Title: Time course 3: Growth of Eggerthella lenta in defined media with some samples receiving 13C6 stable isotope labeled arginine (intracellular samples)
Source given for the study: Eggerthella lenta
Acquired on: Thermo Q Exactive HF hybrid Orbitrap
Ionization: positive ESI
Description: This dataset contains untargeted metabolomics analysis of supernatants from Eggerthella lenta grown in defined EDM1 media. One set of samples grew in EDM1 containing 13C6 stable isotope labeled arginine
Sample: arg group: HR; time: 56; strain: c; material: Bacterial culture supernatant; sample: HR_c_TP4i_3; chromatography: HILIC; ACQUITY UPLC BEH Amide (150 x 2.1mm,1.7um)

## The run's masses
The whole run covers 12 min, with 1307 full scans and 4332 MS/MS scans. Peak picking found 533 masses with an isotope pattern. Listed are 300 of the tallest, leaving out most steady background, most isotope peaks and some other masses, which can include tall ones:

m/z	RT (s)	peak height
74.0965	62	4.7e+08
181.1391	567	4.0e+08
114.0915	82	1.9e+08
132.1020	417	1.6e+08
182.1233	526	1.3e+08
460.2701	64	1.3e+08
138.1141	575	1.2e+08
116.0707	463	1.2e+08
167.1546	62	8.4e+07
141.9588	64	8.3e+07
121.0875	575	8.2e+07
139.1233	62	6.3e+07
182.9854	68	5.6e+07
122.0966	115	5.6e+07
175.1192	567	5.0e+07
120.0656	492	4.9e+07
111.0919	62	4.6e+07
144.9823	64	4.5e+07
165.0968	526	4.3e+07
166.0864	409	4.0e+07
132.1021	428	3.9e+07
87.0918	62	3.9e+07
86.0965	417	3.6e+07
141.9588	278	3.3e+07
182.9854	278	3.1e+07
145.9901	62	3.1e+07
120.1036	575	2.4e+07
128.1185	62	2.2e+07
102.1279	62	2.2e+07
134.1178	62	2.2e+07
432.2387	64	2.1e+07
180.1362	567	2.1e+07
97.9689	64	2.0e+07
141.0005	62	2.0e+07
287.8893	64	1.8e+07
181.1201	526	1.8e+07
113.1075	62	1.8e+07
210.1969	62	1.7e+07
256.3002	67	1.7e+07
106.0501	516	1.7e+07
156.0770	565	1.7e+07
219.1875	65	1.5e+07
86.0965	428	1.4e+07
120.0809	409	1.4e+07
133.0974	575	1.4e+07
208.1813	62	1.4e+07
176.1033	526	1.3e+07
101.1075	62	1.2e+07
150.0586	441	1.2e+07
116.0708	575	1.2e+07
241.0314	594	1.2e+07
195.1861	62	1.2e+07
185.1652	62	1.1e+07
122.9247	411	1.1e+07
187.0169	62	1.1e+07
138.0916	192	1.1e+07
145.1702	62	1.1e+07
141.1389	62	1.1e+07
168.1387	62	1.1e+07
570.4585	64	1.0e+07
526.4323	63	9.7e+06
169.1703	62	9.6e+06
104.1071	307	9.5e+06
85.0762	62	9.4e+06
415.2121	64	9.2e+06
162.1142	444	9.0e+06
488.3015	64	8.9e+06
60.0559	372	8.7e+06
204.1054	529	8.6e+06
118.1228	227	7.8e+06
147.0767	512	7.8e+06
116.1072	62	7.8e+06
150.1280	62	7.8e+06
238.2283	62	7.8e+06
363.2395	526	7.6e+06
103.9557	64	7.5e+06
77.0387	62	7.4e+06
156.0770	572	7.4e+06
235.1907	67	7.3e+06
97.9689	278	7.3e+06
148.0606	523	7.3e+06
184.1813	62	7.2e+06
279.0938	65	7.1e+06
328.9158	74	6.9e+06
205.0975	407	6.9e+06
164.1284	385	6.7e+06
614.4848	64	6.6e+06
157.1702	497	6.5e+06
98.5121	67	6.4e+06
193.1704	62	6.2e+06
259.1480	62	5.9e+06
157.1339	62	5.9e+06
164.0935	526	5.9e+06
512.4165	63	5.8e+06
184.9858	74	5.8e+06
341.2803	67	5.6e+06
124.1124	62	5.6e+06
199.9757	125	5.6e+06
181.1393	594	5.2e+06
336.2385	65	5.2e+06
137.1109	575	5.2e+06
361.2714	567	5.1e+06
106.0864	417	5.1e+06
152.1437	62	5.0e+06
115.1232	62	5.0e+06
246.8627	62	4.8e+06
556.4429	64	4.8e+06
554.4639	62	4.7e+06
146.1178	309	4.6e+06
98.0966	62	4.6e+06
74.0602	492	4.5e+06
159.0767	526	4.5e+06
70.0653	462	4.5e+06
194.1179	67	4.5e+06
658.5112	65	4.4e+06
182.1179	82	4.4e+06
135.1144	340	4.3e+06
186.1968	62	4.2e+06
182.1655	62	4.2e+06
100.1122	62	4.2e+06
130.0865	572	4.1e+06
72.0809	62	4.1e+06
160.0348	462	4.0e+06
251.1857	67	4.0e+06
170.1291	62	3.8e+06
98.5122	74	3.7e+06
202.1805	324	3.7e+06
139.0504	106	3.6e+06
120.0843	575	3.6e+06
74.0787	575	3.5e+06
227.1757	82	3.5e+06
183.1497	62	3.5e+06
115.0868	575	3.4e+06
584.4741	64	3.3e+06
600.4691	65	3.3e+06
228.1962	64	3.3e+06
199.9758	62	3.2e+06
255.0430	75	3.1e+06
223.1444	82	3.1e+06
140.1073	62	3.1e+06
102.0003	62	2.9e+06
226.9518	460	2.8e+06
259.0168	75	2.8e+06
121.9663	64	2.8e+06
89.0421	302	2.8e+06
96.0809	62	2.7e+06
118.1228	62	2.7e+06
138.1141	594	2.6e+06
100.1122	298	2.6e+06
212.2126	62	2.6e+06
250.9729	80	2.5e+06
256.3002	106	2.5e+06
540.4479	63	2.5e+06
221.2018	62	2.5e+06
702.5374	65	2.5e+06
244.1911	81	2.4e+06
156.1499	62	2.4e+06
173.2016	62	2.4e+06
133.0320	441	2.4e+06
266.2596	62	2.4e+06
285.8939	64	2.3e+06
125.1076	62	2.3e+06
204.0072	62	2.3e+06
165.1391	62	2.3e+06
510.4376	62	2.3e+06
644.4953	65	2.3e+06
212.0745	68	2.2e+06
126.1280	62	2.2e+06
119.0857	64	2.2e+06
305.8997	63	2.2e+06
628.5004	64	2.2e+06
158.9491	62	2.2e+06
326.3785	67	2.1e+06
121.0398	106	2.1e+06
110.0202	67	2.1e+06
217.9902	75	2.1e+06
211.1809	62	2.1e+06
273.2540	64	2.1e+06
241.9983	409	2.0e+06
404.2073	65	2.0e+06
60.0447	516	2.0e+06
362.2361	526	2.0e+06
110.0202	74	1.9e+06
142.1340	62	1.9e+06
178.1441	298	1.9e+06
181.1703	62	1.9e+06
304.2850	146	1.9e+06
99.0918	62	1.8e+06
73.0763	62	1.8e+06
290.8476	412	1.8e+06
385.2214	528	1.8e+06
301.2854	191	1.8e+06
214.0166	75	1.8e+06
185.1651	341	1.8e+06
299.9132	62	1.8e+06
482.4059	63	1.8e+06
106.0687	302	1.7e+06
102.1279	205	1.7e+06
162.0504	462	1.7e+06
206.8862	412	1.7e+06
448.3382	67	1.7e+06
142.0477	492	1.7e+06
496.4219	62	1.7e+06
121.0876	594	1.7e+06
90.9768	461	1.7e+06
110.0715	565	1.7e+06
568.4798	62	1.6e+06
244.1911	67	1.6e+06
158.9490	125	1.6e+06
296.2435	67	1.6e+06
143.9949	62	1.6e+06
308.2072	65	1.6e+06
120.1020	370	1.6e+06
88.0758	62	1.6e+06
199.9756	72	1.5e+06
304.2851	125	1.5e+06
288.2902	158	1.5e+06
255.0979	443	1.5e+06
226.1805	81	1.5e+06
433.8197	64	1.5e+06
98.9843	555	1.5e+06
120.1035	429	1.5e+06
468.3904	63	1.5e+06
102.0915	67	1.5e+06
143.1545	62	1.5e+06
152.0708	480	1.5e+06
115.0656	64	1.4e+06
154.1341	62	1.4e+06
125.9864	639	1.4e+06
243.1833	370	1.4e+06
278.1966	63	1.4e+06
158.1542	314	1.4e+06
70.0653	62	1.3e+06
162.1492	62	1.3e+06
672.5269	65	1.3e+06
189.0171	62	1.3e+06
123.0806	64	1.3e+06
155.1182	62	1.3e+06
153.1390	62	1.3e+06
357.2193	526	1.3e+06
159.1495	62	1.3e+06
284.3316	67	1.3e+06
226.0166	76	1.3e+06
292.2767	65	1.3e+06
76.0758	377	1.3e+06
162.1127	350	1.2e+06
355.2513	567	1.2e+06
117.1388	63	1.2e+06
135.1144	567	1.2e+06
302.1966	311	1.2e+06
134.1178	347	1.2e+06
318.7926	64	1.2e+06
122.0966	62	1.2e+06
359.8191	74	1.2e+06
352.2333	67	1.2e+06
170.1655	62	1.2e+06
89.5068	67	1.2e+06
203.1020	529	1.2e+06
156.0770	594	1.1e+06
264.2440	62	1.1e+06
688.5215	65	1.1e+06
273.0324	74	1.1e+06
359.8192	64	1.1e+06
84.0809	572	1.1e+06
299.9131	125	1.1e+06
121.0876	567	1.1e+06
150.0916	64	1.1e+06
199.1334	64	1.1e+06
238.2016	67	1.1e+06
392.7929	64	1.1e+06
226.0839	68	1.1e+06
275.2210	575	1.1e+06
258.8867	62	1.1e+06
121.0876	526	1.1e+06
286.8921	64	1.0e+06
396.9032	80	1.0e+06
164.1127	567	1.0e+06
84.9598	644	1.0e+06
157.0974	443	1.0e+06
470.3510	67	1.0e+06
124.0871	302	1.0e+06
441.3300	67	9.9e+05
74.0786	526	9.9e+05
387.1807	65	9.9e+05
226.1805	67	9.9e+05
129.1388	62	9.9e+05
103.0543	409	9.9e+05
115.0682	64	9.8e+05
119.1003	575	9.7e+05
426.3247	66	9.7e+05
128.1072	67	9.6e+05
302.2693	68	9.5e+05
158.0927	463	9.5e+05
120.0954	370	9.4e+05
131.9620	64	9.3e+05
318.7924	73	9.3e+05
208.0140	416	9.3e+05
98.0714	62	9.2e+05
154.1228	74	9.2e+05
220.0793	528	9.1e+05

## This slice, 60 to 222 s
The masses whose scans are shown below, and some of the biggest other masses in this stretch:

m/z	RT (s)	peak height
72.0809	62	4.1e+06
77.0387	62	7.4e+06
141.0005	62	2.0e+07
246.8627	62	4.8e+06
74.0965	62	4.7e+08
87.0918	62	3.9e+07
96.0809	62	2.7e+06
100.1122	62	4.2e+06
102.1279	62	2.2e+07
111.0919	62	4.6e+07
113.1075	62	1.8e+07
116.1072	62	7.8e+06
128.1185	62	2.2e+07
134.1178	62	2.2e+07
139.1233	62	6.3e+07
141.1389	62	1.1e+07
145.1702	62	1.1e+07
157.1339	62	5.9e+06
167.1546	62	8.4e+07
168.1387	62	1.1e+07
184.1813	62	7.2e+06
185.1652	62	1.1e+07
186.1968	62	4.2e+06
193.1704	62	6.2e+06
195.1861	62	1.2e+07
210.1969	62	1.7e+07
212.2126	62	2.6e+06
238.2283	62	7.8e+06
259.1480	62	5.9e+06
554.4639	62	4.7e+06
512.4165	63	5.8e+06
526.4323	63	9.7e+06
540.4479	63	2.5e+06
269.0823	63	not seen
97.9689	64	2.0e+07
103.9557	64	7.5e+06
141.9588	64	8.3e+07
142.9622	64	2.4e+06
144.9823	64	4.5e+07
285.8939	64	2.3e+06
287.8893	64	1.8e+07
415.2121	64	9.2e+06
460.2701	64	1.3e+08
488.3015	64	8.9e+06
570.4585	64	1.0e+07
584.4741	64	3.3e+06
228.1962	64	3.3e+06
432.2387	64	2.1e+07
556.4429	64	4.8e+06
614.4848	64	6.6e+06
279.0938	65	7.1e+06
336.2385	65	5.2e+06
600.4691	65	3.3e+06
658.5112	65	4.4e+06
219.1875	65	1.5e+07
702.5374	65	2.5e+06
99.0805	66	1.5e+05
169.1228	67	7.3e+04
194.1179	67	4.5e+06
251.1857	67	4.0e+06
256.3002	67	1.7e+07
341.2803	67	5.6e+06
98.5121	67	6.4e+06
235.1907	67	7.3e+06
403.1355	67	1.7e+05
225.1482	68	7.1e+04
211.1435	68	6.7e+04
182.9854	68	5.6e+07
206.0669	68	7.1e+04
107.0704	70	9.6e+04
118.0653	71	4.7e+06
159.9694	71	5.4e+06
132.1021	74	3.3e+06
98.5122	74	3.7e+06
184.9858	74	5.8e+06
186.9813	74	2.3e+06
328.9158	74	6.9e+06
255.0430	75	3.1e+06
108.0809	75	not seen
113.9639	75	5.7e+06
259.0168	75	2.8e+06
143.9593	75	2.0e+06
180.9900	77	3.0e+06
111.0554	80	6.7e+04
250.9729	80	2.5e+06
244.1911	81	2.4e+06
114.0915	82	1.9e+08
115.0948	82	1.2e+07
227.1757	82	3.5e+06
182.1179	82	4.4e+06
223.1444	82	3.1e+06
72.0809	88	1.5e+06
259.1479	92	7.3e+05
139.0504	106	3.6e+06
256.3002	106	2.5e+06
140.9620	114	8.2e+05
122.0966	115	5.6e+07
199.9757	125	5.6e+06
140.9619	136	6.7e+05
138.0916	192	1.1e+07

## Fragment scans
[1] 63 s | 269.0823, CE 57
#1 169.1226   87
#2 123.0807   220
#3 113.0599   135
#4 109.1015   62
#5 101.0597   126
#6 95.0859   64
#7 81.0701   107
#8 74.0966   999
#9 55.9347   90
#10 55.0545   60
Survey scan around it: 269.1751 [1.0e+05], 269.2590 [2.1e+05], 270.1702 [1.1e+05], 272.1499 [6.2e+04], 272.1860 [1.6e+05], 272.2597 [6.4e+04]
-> Low-mass fragments fit 113.0599 C6H9O2+, 101.0597 C5H9O2+, 81.0701 C6H9+, 74.0966 C4H12N+, 55.0545 C4H7+.

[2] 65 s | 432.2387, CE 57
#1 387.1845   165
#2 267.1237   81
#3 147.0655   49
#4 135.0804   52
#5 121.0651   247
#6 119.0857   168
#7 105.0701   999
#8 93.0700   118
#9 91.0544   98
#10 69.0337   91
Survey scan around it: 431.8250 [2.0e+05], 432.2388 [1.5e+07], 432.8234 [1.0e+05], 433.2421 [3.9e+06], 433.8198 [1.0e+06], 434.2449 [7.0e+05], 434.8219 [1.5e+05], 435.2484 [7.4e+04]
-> Ion formula probably C24H34NO6+.
Annotated peaks: 69.0337 = C4H5O+ | 91.0544 = C7H7+ | 93.0700 = C7H9+ | 105.0701 = C8H9+ | 119.0857 = C9H11+ | 121.0651 = C8H9O+ | 135.0804 = C9H11O+ | 147.0655 = C6H11O4+ | 267.1237 = C14H19O5+

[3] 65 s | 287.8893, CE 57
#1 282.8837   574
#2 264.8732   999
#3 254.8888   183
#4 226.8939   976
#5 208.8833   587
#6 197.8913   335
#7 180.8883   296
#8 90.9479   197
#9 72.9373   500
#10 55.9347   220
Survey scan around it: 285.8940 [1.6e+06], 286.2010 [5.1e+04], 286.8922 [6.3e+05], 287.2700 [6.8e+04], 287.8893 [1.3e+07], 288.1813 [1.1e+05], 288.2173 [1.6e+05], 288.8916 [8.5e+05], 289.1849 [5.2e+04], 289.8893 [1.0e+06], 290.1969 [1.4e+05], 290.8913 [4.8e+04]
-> Likely inorganic or metal-containing ion.

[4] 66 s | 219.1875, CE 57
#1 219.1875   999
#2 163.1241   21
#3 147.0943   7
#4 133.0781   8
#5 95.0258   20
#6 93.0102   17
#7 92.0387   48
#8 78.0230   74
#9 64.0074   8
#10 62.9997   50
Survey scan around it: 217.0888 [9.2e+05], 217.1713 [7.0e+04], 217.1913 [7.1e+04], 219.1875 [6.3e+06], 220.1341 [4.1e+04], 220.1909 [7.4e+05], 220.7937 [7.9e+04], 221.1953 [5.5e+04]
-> [M+H]+ of C12H27OP, probably Tributylphosphine oxide, CCCCP(=O)(CCCC)CCCC.
Annotated peaks: 62.9997 = CH4OP+ | 133.0781 = C6H14OP+ | 147.0943 = C7H16OP+ | 163.1241 = C8H20OP+ (piece *P(=O)(CCCC)CCCC) | 219.1875 = precursor
Possible structures for C12H27OP [M+H]+ (probability): Tributylphosphine oxide, CCCCP(=O)(CCCC)CCCC 0.81 | none of these 0.19

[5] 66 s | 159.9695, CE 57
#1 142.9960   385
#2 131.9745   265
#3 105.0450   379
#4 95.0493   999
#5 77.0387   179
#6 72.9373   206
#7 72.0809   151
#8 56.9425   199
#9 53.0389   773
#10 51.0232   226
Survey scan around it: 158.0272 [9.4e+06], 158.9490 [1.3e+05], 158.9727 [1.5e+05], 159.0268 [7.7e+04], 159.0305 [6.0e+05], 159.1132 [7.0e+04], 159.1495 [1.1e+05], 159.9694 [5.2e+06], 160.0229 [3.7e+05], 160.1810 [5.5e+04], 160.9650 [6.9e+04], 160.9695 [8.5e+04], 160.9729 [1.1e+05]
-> Probably not a sample metabolite as such: iron adduct ion, FeC3H6NO3+. A better scan would help confirm this.

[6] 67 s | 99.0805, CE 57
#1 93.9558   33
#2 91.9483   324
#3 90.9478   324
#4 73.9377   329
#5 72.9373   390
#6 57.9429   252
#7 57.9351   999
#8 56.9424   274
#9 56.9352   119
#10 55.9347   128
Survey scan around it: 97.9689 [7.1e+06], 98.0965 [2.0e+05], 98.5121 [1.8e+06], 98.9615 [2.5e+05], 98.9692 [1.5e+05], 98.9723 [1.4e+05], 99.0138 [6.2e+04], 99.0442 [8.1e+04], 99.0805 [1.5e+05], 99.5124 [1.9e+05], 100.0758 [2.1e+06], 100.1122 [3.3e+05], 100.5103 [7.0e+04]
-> Likely inorganic or metal-containing ion. The spectrum may be mixed.

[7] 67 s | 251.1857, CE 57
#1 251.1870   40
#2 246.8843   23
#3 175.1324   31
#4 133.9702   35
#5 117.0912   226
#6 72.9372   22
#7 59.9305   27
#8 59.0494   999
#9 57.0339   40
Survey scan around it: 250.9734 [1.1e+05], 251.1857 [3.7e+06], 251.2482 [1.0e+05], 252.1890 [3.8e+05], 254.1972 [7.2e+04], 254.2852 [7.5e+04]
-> Tentatively Tetrapropylene glycol, CC(O)COC(C)COC(C)COC(C)CO (C12H26O5, [M+H]+). Likely class: Organooxygen compounds.
Annotated peaks: 59.0494 = C3H7O+ | 117.0912 = C6H13O2+ | 251.1870 = precursor
Possible structures for C12H26O5 [M+H]+ (probability): Tetrapropylene glycol, CC(O)COC(C)COC(C)COC(C)CO 0.52 | CC(O)COCC(C)OC(C)COCC(C)O 0.07 | 1-[2-[2-(2-hydroxypropoxy)propoxy]propoxy]propan-2-ol, CC(O)COCC(C)OCC(C)OCC(C)O 0.06 | 3-[3-[3-(3-hydroxypropoxy)propoxy]propoxy]propan-1-ol, OCCCOCCCOCCCOCCCO 0.04 | none of these 0.31

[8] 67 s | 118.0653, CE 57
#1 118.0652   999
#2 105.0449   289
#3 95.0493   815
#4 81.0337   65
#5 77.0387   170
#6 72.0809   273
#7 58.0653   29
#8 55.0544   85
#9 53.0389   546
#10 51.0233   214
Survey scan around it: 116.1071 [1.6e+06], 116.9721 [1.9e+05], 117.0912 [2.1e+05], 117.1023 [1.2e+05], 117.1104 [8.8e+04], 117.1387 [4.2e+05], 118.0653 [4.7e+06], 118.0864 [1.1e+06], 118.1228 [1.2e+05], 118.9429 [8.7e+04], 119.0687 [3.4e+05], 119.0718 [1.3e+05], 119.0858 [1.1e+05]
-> The ion is C8H8N+.

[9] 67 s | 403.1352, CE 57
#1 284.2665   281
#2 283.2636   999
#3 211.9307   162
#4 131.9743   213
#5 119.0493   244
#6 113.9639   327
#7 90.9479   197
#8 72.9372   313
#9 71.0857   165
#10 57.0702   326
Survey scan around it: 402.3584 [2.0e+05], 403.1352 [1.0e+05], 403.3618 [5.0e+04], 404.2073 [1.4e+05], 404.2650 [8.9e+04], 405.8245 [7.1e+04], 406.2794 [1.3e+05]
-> Probably not a sample metabolite as such: iron adduct ion, FeC16H31N2O4S+.

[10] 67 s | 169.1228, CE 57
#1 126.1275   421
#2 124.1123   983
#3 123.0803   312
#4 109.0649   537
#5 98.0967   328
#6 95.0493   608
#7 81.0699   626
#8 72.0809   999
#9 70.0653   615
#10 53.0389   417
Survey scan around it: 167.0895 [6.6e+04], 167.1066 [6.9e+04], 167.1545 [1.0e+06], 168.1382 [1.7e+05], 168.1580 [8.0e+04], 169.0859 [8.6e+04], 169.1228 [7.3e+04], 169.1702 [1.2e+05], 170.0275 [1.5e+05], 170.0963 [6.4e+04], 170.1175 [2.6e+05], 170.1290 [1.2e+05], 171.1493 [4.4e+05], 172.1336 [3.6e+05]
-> Precursor loses C2H6O to 123.0803. Low-mass fragments fit 124.1123 C8H14N+, 123.0803 C8H11O+, 109.0649 C7H9O+, 98.0967 C6H12N+, 95.0493 C6H7O+, 81.0699 C6H9+, 53.0389 C4H5+. The spectrum may be mixed.

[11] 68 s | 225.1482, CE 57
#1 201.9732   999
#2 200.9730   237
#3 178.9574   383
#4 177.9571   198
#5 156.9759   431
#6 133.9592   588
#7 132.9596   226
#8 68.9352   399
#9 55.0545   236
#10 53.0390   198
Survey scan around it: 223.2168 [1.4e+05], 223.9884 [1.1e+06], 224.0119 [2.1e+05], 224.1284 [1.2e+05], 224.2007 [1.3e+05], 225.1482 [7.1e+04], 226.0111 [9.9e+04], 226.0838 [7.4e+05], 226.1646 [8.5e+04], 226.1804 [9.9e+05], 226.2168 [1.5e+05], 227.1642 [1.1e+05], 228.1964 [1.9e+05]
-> Low-mass fragments fit 55.0545 C4H7+, 53.0390 C4H5+.

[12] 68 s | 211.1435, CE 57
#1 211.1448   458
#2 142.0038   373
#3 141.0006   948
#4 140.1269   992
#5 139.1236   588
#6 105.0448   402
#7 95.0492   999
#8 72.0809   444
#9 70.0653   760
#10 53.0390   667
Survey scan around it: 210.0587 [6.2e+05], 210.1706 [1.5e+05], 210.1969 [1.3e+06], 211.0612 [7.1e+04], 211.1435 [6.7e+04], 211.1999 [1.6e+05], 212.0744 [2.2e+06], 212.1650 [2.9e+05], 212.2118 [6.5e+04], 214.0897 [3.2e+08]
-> Ion formula probably C11H19N2O2+. The spectrum may be mixed.
Annotated peaks: 53.0390 = C4H5+ | 70.0653 = C4H8N+ | 72.0809 = C4H10N+ | 95.0492 = C6H7O+ | 105.0448 = C6H5N2+ | 139.1236 = C8H15N2+ | 211.1448 = precursor

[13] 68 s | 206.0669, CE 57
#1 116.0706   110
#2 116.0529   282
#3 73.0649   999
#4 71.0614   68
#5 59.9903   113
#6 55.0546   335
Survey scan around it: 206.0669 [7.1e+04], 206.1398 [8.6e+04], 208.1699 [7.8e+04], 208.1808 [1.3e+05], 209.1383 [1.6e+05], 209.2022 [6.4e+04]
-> Ion formula probably C8H16NOS2+. A better scan would help confirm this. The spectrum may be mixed.
Annotated peaks: 55.0546 = C4H7+ | 59.9903 = CH2NS+ | 73.0649 = C4H9O+ | 116.0529 = C5H10NS+

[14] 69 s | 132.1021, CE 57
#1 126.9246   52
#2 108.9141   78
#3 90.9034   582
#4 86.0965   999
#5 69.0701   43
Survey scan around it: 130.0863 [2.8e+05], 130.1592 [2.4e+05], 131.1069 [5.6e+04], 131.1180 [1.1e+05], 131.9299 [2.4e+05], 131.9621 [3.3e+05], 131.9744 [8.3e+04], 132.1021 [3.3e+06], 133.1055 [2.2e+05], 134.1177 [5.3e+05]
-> Tentatively Leucine, CC(C)CC(N)C(=O)O or a related isomer (C6H13NO2, [M+H]+).
Annotated peaks: 69.0701 = C5H9+ | 86.0965 = C5H12N+

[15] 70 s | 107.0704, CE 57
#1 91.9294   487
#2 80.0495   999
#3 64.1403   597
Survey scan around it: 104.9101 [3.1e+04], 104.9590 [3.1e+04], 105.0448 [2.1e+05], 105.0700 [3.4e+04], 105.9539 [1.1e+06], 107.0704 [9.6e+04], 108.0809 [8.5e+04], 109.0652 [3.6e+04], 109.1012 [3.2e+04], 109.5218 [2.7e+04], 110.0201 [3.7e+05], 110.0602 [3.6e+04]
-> Ion formula probably C4H11O3+. A better scan would help confirm this. Some main peaks are unassigned, so the spectrum may be mixed.

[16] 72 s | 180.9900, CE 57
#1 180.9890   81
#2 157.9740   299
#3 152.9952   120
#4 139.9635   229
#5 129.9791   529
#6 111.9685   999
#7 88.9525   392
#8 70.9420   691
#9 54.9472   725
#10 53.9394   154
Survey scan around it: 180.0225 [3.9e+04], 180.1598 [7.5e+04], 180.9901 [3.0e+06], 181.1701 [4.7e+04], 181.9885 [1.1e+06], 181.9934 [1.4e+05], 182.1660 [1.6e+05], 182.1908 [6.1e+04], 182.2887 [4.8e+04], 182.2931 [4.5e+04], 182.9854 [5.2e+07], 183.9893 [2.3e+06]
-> Likely inorganic or metal-containing ion.

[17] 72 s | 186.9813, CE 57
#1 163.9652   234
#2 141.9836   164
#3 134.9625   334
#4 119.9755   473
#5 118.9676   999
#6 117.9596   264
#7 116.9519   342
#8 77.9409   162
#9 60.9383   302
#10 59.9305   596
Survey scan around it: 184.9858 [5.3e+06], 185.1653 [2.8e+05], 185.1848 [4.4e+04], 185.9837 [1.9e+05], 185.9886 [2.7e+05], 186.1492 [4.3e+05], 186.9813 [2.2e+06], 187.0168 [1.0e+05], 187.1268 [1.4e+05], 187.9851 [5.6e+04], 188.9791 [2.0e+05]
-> Likely inorganic or metal-containing ion.

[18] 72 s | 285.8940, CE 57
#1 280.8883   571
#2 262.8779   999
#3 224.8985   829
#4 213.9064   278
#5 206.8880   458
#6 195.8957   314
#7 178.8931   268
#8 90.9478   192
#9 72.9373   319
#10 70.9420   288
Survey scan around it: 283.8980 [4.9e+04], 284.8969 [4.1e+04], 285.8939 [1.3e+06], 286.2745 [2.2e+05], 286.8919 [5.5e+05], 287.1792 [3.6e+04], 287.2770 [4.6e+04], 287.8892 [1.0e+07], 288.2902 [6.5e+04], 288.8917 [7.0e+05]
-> Likely inorganic or metal-containing ion.

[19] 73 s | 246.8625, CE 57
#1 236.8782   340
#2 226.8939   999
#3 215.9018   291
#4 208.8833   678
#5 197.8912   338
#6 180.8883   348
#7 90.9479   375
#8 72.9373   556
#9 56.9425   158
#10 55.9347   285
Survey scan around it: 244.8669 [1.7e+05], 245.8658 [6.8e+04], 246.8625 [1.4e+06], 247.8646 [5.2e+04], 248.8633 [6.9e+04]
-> Likely inorganic or metal-containing ion.

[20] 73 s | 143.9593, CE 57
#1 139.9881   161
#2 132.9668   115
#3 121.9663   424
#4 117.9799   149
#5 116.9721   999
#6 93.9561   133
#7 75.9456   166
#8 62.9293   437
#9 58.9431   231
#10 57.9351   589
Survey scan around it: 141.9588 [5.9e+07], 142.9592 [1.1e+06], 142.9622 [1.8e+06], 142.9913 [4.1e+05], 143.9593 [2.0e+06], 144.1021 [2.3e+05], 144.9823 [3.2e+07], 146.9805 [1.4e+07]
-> Likely inorganic or metal-containing ion.

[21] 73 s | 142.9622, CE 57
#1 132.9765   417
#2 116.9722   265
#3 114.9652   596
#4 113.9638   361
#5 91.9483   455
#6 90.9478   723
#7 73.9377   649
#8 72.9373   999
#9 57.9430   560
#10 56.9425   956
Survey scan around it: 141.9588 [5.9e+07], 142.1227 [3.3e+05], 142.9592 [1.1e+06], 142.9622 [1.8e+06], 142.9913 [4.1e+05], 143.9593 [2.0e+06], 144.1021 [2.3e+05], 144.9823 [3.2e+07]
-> Likely inorganic or metal-containing ion. The spectrum may be mixed.

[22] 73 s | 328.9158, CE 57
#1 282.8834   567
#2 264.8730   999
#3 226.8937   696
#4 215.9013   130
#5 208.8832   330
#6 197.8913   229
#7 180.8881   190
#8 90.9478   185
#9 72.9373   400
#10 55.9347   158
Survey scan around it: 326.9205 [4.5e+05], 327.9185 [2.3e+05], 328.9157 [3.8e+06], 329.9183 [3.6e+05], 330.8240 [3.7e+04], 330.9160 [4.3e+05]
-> Likely inorganic or metal-containing ion.

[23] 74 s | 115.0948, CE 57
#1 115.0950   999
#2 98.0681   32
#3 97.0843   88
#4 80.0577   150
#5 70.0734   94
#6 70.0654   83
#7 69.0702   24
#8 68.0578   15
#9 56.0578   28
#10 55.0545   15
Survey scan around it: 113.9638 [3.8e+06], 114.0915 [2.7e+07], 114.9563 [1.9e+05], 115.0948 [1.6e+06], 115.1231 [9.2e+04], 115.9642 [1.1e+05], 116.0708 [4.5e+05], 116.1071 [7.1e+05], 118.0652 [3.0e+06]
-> The ion is C6H12NO+. What was isolated is the M+1 isotope of that ion.

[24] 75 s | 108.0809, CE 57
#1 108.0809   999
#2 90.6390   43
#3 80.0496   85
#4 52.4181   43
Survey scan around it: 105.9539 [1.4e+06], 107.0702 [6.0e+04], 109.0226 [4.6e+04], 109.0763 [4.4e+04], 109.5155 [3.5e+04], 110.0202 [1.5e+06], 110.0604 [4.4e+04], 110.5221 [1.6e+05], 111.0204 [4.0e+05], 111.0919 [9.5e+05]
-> The ion is C7H10N+. A better scan would help confirm this.

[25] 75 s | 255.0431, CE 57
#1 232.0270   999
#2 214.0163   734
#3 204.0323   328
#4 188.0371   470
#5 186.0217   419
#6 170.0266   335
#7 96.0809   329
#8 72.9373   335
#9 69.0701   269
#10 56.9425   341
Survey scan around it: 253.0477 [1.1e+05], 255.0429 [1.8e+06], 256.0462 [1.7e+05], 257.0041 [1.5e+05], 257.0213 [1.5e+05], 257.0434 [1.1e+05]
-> Low-mass fragments fit 96.0809 C6H10N+, 69.0701 C5H9+.

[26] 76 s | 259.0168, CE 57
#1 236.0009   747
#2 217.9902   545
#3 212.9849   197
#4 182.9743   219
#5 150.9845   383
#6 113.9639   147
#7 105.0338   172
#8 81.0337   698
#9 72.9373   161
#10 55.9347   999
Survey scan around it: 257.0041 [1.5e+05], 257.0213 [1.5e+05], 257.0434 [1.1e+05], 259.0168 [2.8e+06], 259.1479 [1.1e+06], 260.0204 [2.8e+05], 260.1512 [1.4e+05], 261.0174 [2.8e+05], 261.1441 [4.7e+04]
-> Likely inorganic or metal-containing ion.

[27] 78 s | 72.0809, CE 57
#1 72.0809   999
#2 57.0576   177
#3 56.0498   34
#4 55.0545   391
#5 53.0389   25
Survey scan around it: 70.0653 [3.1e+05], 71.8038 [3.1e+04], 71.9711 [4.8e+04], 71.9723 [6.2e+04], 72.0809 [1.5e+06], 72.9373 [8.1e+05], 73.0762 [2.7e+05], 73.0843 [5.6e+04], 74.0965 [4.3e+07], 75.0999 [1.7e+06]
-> C4H10N+; most likely C4H9N as [M+H]+. No structure assigned.
Annotated peaks: 55.0545 = C4H7+ | 56.0498 = C3H6N+ | 72.0809 = precursor
Possible structures (probability): Pyrrolidine, C1CCNC1 as [M+H]+ 0.42 | 1-amino-2-methylpropan-2-ol, CC(C)(O)CN as [M+H-H2O]+ 0.05 | none of these 0.53

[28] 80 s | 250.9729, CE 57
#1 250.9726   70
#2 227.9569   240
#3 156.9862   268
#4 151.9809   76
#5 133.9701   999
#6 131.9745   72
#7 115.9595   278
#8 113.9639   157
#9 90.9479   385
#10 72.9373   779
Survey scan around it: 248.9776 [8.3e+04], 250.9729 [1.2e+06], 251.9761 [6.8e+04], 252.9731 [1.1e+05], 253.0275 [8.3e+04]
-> Likely inorganic or metal-containing ion.

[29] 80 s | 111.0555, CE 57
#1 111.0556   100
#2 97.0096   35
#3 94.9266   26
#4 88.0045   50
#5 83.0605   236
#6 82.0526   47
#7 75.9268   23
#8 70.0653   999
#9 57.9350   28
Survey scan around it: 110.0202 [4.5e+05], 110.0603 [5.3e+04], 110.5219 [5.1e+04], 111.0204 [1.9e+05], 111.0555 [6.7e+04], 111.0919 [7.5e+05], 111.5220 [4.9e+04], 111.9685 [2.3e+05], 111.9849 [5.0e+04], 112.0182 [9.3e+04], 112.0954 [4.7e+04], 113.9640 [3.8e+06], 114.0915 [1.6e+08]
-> The ion is C5H7N2O+. The spectrum may be mixed.

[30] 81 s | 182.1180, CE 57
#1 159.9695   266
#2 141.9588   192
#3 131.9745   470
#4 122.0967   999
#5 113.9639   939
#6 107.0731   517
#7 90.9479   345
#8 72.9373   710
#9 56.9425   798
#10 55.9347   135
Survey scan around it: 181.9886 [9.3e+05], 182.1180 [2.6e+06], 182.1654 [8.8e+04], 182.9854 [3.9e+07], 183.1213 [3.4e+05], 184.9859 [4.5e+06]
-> Ion formula probably C10H16NO2+. Some main peaks are unassigned, so the spectrum may be mixed.

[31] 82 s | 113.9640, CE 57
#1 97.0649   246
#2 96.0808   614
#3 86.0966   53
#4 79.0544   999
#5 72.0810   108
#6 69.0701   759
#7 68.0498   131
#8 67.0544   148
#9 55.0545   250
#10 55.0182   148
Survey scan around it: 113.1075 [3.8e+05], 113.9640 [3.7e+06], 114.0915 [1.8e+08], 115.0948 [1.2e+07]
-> Probably not a sample metabolite as such: iron adduct ion, FeC2H4NO+. A better scan would help confirm this. The spectrum may be mixed.

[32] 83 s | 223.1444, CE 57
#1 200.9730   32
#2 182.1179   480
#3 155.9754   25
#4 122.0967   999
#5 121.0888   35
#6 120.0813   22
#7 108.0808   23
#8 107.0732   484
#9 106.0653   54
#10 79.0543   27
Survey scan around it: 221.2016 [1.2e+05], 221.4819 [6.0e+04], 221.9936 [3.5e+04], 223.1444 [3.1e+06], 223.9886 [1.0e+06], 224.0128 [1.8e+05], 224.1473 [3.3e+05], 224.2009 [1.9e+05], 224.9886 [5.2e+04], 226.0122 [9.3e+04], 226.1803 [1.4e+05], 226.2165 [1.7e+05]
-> Ion formula probably C12H19N2O2+. The call may need more than this one scan.
Annotated peaks: 106.0653 = C7H8N+ | 107.0732 = C7H9N+• | 122.0967 = C8H12N+ | 182.1179 = C10H16NO2+

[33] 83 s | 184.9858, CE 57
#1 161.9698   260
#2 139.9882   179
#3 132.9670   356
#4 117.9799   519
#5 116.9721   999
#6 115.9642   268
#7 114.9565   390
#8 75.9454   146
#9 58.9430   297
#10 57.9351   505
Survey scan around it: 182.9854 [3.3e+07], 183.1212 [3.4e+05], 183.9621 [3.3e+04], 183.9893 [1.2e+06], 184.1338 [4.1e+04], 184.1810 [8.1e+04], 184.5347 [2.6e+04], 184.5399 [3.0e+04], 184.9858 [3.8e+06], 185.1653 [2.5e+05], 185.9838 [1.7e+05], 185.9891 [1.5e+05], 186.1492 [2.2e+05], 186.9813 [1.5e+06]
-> Likely inorganic or metal-containing ion.

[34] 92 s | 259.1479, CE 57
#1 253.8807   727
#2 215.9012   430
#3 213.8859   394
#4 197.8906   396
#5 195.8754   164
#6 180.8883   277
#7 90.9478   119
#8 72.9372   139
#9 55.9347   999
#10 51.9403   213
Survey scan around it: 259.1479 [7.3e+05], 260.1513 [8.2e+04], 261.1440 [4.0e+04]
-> Likely inorganic or metal-containing ion.

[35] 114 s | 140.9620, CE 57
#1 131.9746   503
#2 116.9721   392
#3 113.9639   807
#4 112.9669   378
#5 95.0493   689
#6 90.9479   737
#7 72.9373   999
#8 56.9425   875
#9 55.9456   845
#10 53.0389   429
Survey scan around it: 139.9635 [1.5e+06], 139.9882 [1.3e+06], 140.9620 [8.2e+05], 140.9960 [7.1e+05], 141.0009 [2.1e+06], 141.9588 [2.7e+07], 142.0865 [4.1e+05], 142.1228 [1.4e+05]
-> Likely inorganic or metal-containing ion. The spectrum may be mixed.

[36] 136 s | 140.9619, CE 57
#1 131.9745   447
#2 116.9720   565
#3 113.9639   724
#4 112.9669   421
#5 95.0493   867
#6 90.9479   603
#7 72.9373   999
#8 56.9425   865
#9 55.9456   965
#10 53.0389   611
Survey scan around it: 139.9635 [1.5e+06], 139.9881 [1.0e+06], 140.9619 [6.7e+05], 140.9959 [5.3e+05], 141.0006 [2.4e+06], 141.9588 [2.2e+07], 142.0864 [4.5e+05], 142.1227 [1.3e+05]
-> Likely inorganic or metal-containing ion. The spectrum may be mixed.

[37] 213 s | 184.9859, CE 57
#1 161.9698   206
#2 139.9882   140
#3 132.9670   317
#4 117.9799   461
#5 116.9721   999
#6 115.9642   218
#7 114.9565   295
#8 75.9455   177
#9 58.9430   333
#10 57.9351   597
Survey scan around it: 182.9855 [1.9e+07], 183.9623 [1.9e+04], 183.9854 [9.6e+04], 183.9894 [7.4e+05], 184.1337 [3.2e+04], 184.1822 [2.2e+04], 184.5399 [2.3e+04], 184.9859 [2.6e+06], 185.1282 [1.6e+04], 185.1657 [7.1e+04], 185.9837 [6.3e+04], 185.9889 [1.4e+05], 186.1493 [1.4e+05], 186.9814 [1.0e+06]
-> Likely inorganic or metal-containing ion.

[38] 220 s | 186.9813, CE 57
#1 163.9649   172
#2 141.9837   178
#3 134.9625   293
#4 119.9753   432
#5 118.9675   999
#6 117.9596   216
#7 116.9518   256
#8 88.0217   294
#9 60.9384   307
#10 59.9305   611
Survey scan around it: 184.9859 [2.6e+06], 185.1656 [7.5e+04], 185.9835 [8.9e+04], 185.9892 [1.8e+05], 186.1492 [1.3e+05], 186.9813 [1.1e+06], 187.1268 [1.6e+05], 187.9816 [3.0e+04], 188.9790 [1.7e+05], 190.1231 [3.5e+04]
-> Likely inorganic or metal-containing ion.

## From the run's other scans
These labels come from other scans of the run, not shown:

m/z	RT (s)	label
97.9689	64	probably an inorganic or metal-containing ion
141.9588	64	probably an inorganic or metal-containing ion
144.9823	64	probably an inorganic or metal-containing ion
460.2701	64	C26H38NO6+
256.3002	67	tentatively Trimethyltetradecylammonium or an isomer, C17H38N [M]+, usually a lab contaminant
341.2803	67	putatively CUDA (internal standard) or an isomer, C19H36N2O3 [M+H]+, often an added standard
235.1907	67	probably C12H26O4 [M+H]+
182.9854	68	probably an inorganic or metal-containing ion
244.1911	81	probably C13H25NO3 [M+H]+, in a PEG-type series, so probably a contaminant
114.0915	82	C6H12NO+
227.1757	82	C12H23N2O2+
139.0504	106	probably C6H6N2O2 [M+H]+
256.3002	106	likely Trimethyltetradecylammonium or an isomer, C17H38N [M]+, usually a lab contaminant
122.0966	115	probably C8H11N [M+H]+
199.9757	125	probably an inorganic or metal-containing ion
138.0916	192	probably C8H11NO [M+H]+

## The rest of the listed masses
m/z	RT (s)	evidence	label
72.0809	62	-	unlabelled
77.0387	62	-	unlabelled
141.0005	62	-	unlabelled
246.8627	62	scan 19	probably an inorganic or metal-containing ion
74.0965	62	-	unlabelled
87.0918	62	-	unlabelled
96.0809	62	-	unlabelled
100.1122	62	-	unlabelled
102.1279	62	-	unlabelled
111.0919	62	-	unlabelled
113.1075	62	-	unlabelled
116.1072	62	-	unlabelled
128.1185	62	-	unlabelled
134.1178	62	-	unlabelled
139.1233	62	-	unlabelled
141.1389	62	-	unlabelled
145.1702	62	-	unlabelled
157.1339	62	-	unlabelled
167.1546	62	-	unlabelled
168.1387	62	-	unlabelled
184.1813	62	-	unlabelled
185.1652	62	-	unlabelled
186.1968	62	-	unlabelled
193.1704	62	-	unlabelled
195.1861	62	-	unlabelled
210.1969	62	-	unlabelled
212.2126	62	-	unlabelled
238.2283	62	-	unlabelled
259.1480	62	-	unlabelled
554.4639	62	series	likely a PEG-type polymer or detergent, one of a series with steps of C2H4O
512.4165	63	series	likely a PEG-type polymer or detergent, one of a series with steps of C2H4O
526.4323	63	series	likely a PEG-type polymer or detergent, one of a series with steps of C2H4O
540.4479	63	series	likely a PEG-type polymer or detergent, one of a series with steps of C2H4O
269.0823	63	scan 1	unlabelled
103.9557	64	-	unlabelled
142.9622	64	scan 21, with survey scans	probably an isotope peak of 141.9588
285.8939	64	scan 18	probably an inorganic or metal-containing ion
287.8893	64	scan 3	probably an inorganic or metal-containing ion
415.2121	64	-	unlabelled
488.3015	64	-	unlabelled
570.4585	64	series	likely a PEG-type polymer or detergent, one of a series with steps of C2H4O
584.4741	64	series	likely a PEG-type polymer or detergent, one of a series with steps of C2H4O
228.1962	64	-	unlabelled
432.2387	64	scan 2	tentatively C24H34NO6+
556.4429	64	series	likely a PEG-type polymer or detergent, one of a series with steps of C2H4O
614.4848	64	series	likely a PEG-type polymer or detergent, one of a series with steps of C2H4O
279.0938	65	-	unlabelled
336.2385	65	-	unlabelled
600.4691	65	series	likely a PEG-type polymer or detergent, one of a series with steps of C2H4O
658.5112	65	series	likely a PEG-type polymer or detergent, one of a series with steps of C2H4O
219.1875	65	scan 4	likely Tributylphosphine oxide, C12H27OP [M+H]+, usually a lab contaminant
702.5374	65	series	likely a PEG-type polymer or detergent, one of a series with steps of C2H4O
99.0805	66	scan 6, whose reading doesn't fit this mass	unlabelled
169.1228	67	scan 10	unlabelled
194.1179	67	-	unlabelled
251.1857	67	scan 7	tentatively Tetrapropylene glycol, C12H26O5 [M+H]+, usually a lab contaminant
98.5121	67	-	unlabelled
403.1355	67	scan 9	probably an iron adduct ion
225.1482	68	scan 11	unlabelled
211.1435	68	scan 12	tentatively C11H19N2O2+ (the spectrum may be mixed)
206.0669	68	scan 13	tentatively C8H16NOS2+ (the spectrum may be mixed)
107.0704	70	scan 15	tentatively C4H11O3+ (the spectrum may be mixed)
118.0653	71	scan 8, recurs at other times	probably C8H8N+ (perhaps background, or a peak's tail)
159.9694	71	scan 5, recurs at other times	probably an iron adduct ion (perhaps background, or a peak's tail)
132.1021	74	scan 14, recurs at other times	tentatively Leucine or an isomer, C6H13NO2 [M+H]+ (perhaps background, or a peak's tail)
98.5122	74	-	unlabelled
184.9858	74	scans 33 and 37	probably an inorganic or metal-containing ion
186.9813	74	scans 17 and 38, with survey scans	probably an isotope peak of 184.9858
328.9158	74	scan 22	probably an inorganic or metal-containing ion
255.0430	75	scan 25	unlabelled
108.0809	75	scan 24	probably C7H10N+ (not in the survey scan, so doubtful)
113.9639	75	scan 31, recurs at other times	probably an iron adduct ion (perhaps background, or a peak's tail)
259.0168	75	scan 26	probably an inorganic or metal-containing ion
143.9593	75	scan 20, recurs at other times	probably an inorganic or metal-containing ion (perhaps background, or a peak's tail)
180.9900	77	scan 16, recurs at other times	probably an inorganic or metal-containing ion (perhaps background, or a peak's tail)
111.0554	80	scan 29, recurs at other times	probably C5H7N2O+ (the spectrum may be mixed) (perhaps background, or a peak's tail)
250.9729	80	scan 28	probably an inorganic or metal-containing ion
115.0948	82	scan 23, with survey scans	probably an isotope peak of 114.0915
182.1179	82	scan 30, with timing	C10H16NO2+, probably an in-source fragment of the molecule that gives 223.1444 (tentatively C12H19N2O2+)
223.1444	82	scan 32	tentatively C12H19N2O2+
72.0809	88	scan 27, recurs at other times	probably C4H9N [M+H]+ (perhaps background, or a peak's tail)
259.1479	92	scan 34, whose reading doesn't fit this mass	unlabelled
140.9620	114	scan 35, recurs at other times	probably an inorganic or metal-containing ion (perhaps background, or a peak's tail)
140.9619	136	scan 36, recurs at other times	probably an inorganic or metal-containing ion (perhaps background, or a peak's tail)